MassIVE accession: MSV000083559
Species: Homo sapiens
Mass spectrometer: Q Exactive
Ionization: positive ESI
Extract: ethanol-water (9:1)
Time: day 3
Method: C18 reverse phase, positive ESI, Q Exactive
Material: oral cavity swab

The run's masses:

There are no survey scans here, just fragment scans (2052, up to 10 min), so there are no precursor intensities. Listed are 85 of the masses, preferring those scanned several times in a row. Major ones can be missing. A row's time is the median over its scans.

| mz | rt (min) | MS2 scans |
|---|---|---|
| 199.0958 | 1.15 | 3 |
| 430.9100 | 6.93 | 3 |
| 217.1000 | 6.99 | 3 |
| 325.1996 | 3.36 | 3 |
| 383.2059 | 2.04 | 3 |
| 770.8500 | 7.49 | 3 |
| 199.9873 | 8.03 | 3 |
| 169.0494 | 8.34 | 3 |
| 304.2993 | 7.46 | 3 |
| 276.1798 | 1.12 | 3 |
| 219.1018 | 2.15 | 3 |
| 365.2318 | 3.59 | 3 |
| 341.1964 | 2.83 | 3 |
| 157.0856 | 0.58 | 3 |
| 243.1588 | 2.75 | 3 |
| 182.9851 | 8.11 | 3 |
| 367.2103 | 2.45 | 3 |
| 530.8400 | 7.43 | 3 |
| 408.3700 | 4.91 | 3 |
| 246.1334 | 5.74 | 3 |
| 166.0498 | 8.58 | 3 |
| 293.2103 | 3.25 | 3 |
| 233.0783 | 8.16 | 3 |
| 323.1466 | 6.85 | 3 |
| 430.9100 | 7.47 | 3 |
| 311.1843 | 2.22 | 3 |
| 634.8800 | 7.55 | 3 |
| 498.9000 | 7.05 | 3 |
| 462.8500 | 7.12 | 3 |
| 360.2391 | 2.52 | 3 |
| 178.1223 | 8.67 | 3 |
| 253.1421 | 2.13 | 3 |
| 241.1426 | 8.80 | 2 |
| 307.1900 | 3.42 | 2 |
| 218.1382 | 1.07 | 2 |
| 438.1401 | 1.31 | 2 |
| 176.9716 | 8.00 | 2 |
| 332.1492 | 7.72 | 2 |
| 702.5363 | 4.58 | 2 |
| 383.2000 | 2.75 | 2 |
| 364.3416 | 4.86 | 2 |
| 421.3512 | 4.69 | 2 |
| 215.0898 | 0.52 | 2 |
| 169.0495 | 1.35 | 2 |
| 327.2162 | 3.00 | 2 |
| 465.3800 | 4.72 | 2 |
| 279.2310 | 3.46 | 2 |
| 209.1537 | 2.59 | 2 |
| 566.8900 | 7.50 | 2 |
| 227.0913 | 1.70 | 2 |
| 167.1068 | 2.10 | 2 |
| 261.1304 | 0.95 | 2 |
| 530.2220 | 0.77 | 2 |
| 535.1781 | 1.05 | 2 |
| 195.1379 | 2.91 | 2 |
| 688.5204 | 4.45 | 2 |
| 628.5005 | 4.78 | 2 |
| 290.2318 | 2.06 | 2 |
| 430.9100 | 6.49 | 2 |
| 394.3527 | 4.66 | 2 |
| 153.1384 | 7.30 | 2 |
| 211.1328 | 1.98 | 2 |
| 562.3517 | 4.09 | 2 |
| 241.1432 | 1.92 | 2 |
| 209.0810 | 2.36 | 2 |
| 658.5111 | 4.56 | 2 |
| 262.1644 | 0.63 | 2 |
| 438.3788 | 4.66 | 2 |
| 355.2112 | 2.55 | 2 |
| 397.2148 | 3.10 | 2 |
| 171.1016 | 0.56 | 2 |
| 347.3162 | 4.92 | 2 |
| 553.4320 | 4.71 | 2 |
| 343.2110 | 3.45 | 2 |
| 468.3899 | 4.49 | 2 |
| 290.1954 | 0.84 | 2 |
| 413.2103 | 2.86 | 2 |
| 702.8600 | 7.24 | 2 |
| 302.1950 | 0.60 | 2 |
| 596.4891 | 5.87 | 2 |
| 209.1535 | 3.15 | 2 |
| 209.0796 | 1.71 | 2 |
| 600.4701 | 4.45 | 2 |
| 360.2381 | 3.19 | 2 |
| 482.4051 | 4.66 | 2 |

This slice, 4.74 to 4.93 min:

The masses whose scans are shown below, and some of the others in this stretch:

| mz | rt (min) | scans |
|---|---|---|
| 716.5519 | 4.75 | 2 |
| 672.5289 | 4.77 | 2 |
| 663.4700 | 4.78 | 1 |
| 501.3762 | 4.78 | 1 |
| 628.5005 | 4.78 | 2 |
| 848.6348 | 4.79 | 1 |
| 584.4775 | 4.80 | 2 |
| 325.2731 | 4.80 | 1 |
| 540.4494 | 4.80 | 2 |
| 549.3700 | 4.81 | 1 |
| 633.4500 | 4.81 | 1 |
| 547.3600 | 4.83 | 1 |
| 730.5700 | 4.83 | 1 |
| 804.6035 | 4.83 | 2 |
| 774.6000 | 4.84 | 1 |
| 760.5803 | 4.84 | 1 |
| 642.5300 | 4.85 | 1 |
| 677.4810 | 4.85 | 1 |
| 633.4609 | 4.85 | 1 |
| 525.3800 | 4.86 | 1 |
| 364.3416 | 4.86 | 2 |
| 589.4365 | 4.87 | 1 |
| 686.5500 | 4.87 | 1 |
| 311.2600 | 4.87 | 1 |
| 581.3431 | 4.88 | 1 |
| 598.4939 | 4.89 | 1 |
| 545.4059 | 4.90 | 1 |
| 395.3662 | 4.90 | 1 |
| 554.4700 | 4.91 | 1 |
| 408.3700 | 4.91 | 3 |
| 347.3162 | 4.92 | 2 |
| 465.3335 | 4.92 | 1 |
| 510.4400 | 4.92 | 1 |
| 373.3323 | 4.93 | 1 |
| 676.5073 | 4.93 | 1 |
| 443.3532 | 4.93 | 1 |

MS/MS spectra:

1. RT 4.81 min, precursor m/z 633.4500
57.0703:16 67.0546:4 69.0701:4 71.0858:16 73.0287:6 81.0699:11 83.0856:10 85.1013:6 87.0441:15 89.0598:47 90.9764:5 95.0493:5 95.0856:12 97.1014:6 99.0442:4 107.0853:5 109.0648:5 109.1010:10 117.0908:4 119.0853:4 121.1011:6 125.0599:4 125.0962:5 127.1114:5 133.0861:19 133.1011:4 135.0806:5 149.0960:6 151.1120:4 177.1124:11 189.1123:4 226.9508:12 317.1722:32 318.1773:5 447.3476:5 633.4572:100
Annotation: Likely formula C32H66O10 ([M+Na]+, ion C32H66NaO10+). (p = 0.83) Class: Organooxygen compounds. Another ion of the same compound would help confirm this.

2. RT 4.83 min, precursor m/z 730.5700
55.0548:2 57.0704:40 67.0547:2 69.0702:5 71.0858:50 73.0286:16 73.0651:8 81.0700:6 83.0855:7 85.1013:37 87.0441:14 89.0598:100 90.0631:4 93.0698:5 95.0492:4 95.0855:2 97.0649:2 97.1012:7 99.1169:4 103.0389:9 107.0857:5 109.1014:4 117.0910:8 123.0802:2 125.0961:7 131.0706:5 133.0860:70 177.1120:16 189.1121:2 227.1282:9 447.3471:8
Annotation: [M+NH4]+ of C37H76O12; a weak lead is CCCCCCCCCCCCCCCOCCOCCOCCOCCOCCOCCOCCOCCOCCOCCOCCO or something close to it. (p = 0.50)

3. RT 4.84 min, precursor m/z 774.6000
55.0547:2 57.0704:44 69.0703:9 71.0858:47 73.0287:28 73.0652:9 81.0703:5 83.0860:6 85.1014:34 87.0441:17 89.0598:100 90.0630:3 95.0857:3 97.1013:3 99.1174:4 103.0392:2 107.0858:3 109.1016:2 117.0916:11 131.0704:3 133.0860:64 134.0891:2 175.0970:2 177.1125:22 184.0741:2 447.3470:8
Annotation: Likely formula C39H80O13 ([M+NH4]+, ion C39H84NO13+). (p = 0.79).
Candidates for C39H80O13 [M+NH4]+, with the chance of each:
  CCCCCCCCCCCCCCCOCCOCCOCCOCCOCCOCCOCCOCCOCCOCCOCCOCCO: 8%
  CCCCCCCCCCCCCOCC(C)OCC(C)OCCOCCOCCOCCOCCOCCOCCOCCOCCOCCO (in silico): 3%
  CCCCCCCCCCCCOCC(C)OCC(C)OCC(C)OCCOCCOCCOCCOCCOCCOCCOCCOCCO (in silico): 3%
  none of these: 86%

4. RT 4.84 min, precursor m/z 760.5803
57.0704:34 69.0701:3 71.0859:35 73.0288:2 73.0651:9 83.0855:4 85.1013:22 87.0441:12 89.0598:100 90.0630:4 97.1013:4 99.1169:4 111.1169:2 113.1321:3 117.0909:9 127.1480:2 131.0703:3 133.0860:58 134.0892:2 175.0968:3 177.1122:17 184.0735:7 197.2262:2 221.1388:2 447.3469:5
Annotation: [M+NH4]+ of C38H78O13; a weak lead is CCCCCCCCCCCCCCOCCOCCOCCOCCOCCOCCOCCOCCOCCOCCOCCOCCO or something close to it. (p = 0.53) Class: Organooxygen compounds.

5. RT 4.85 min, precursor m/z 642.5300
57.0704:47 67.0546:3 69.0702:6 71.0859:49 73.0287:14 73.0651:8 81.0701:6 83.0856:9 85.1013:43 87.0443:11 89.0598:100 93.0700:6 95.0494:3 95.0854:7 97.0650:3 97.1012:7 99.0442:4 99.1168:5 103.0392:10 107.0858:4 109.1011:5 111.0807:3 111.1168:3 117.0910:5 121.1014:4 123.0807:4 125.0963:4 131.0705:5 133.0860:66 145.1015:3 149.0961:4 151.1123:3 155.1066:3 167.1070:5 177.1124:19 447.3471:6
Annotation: Ion formula probably C37H72NO7+. The call may need more than this one scan. (p = 0.66).
Candidates for C37H68O7 [M+NH4]+, with the chance of each:
  CCCCCCCCCCCCC(O)C1CCC(C(O)CCCCCCC(O)CCCCCC2CC(CC(C)=O)C(=O)O2)O1: 4%
  CCCCCCC(O)CCCC(O)C1CCC(C2CCC(C(O)CCCCCCCCCCCCC3CC(C)OC3=O)O2)O1: 3%
  CCCCCCCCCCCCCCC(O)C1CCC(C(O)CCCCC(O)CCCCCC2CC(CC(C)=O)C(=O)O2)O1: 3%
  none of these: 90%

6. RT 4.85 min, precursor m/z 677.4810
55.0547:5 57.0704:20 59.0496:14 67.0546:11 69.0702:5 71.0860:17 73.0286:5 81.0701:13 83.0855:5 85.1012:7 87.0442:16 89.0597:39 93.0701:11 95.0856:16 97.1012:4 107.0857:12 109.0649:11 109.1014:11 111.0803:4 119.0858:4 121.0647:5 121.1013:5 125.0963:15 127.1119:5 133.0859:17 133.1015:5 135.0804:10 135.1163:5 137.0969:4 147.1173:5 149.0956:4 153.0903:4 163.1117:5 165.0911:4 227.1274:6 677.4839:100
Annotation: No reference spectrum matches. Formula candidates: C36H69O11+ 0.13. Small ions: 95.0856 C7H11+, 89.0597 C4H9O2+, 87.0442 C4H7O2+, 71.0860 C5H11+, 57.0704 C4H9+. Often a marker: 89.0597 (polyethylene glycol unit); isomers are possible.

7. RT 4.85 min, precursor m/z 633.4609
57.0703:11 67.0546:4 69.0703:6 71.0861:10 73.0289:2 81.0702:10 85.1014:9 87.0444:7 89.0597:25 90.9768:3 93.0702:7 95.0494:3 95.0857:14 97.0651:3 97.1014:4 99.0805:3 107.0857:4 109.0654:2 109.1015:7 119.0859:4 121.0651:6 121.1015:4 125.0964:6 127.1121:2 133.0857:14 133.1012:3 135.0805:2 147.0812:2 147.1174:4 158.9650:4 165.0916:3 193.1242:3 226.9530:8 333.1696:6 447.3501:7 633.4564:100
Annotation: Likely formula C32H66O10 ([M+Na]+, ion C32H66NaO10+). (p = 0.88) Class: Organooxygen compounds. Another ion of the same compound would help confirm this.

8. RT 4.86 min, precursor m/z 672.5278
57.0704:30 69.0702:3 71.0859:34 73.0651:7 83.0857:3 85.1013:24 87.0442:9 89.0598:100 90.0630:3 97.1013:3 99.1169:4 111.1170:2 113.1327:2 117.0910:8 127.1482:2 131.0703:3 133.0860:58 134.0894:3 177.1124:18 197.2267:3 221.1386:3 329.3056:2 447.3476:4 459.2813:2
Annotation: [M+NH4]+ of C34H70O11; a weak lead is CCCCCCCCCCCCCCOCCOCCOCCOCCOCCOCCOCCOCCOCCOCCO or something close to it. (p = 0.59) Class: Organooxygen compounds.

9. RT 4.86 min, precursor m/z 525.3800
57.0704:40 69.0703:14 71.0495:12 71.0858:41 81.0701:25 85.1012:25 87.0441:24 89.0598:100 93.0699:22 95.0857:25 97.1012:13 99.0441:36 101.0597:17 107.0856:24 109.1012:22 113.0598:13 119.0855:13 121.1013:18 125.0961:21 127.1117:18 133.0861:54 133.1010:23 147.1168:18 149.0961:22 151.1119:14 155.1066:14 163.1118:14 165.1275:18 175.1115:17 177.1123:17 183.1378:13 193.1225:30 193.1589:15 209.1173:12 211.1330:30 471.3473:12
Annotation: Ion formula probably C30H53O7+. Another ion of the same compound would help confirm this. (p = 0.82)

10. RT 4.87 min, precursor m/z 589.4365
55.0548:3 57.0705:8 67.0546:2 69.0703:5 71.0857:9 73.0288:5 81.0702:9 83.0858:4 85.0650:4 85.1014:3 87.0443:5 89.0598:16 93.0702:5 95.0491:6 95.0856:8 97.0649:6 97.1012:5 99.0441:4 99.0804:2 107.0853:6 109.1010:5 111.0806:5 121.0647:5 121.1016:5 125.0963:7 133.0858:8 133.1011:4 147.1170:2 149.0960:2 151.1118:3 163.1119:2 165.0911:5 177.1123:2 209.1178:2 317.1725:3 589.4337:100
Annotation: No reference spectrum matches. No confident formula. Small ions: 95.0856 C7H11+, 89.0598 C4H9O2+, 81.0702 C6H9+, 71.0857 C5H11+, 57.0705 C4H9+. Often a marker: 89.0598 (polyethylene glycol unit); isomers are possible.

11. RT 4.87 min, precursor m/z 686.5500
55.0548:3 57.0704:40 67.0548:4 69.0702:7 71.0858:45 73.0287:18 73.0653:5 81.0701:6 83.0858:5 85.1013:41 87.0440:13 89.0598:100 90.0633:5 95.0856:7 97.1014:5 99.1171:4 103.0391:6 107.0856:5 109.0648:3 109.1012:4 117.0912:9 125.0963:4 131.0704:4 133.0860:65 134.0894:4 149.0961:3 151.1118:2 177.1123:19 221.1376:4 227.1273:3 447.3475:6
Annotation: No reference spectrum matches. No confident formula. Small ions: 89.0598 C4H9O2+, 85.1013 C6H13+, 73.0287 C3H5O2+, 71.0858 C5H11+, 57.0704 C4H9+. Often a marker: 89.0598 (polyethylene glycol unit); isomers are possible.

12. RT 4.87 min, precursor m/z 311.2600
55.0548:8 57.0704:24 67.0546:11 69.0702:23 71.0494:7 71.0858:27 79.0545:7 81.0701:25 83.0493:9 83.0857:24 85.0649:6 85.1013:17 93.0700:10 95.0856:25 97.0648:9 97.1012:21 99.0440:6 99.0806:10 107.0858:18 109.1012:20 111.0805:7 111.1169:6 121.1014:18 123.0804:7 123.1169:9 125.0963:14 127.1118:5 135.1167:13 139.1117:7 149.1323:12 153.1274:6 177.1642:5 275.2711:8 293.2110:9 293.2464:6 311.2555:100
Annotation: Composition C19H35O3+; not identified further. This scan alone may not settle the call. (p = 0.91)

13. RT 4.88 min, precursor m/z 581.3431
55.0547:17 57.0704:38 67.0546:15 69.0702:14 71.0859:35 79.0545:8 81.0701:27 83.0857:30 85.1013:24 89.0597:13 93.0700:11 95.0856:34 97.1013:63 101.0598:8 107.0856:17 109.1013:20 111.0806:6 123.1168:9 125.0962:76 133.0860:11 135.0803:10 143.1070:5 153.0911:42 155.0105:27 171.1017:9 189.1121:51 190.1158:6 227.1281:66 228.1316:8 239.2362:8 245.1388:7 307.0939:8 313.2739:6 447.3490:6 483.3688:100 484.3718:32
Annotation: Probably PA 25:1;O2, C28H53O10P, as [M+H]+. (p = 0.85)

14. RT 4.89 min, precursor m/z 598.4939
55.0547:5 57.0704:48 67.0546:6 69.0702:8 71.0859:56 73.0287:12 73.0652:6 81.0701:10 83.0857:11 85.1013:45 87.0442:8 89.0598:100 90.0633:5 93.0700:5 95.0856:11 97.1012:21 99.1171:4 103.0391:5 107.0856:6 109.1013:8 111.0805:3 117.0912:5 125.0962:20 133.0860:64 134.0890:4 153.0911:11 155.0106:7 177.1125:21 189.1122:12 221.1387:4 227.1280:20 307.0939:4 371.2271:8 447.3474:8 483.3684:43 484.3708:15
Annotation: Ion formula probably C31H68NO9+. This scan alone may not settle the call. (p = 0.74).
Candidates for C31H64O9 [M+NH4]+, with the chance of each:
  CCCCCCCCCCCCCCCOCCOCCOCCOCCOCCOCCOCCOCCO: 39%
  none of these: 61%

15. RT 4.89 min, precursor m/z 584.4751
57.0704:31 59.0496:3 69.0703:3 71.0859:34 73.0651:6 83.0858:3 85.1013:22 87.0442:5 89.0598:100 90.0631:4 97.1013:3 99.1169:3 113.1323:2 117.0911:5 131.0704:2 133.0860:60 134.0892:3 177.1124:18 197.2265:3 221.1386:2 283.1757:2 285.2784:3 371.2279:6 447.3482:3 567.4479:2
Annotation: [M+NH4]+ of C30H62O9; a weak lead is CCCCCCCCCCCCCCOCCOCCOCCOCCOCCOCCOCCOCCO or something close to it. (p = 0.51) Class: Organooxygen compounds.

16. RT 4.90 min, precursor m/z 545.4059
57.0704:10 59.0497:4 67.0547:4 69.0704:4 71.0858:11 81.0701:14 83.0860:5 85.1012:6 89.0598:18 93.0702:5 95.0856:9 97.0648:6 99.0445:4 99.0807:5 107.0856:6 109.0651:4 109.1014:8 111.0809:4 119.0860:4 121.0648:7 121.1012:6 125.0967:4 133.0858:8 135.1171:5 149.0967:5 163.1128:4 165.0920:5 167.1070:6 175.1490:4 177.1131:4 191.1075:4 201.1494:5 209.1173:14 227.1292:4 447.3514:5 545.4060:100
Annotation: Ion formula probably C28H58NaO8+. Another ion of the same compound would help confirm this. (p = 0.55)

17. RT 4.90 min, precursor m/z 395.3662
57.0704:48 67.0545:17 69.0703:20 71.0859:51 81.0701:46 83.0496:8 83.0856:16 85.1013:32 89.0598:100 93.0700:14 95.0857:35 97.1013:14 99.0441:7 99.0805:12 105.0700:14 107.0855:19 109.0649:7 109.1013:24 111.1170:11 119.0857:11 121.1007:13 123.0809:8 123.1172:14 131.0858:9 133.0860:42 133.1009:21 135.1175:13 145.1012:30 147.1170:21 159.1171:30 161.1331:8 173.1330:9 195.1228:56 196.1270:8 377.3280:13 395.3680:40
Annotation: Ion formula probably C29H47+. (p = 0.57)

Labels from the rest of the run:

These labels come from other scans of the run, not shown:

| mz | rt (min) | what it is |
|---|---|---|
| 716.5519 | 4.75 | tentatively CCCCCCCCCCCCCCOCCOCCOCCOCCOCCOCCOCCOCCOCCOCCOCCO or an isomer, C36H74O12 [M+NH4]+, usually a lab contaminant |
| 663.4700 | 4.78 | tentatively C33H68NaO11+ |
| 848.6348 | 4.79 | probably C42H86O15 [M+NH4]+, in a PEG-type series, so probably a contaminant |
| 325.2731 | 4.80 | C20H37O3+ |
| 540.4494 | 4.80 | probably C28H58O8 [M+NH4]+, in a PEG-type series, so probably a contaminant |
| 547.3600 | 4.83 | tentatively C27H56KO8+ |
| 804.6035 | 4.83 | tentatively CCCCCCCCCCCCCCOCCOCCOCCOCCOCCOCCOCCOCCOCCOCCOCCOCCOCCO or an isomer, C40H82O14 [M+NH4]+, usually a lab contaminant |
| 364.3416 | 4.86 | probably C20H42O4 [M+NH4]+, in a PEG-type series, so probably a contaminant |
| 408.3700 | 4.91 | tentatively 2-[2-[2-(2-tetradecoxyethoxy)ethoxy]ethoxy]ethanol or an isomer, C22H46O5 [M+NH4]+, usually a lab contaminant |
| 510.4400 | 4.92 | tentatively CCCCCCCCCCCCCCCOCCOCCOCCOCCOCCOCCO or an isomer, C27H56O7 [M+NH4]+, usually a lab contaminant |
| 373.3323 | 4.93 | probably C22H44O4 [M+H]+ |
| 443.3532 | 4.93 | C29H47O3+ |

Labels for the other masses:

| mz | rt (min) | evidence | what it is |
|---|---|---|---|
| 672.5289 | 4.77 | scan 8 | tentatively CCCCCCCCCCCCCCOCCOCCOCCOCCOCCOCCOCCOCCOCCOCCO or an isomer, C34H70O11 [M+NH4]+, usually a lab contaminant |
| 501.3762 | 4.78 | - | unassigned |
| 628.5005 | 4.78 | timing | probably [M+NH4]+ of the molecule that gives 633.4609 (C32H66O10) |
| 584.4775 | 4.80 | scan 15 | tentatively CCCCCCCCCCCCCCOCCOCCOCCOCCOCCOCCOCCOCCO or an isomer, C30H62O9 [M+NH4]+, usually a lab contaminant |
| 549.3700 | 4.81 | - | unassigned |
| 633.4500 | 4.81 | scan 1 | probably C32H66O10 [M+Na]+ |
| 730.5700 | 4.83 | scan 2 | tentatively CCCCCCCCCCCCCCCOCCOCCOCCOCCOCCOCCOCCOCCOCCOCCOCCO or an isomer, C37H76O12 [M+NH4]+, usually a lab contaminant |
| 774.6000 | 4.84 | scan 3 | probably C39H80O13 [M+NH4]+ |
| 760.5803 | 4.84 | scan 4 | tentatively CCCCCCCCCCCCCCOCCOCCOCCOCCOCCOCCOCCOCCOCCOCCOCCOCCO or an isomer, C38H78O13 [M+NH4]+, usually a lab contaminant |
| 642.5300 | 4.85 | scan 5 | tentatively C37H72NO7+ |
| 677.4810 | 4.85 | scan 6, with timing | probably [M+Na]+ of the molecule that gives 672.5289 (C34H70O11), usually a lab contaminant |
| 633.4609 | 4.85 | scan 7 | probably C32H66O10 [M+Na]+ |
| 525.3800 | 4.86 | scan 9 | tentatively C30H53O7+ |
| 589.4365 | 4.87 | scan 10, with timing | probably [M+Na]+ of the molecule that gives 584.4775 (tentatively CCCCCCCCCCCCCCOCCOCCOCCOCCOCCOCCOCCOCCO or an isomer), usually a lab contaminant |
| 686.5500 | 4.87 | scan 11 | unassigned |
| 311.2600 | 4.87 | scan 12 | probably C19H35O3+ |
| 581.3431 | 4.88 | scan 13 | likely PA 25:1;O2, C28H53O10P [M+H]+ |
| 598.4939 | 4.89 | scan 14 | tentatively C31H68NO9+ |
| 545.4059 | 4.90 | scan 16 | tentatively C28H58NaO8+ |
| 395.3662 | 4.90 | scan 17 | tentatively C29H47+ |
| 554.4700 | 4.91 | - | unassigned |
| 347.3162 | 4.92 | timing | probably [M+H]+ of the molecule that gives 364.3416 (C20H42O4), in a PEG-type series, so probably a contaminant |
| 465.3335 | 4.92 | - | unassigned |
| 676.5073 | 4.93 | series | probably a PEG-type polymer or detergent, in a series with steps of C2H4O |

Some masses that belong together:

- At 4.77 min, 2 masses probably come from one molecule, tentatively CCCCCCCCCCCCCCOCCOCCOCCOCCOCCOCCOCCOCCOCCOCCO or an isomer (C34H70O11), usually a lab contaminant: 672.5289 [M+NH4]+ and 677.4810 [M+Na]+.
- At 4.80 min, 2 masses probably come from one molecule, tentatively CCCCCCCCCCCCCCOCCOCCOCCOCCOCCOCCOCCOCCO or an isomer (C30H62O9), usually a lab contaminant: 584.4775 [M+NH4]+ and 589.4365 [M+Na]+.
- At 4.85 min, 2 masses probably come from one molecule, C32H66O10: 633.4609 [M+Na]+ and 628.5005 [M+NH4]+.
- At 4.86 min, 2 masses probably come from one molecule, C20H42O4, in a PEG-type series, so probably a contaminant: 364.3416 [M+NH4]+ and 347.3162 [M+H]+.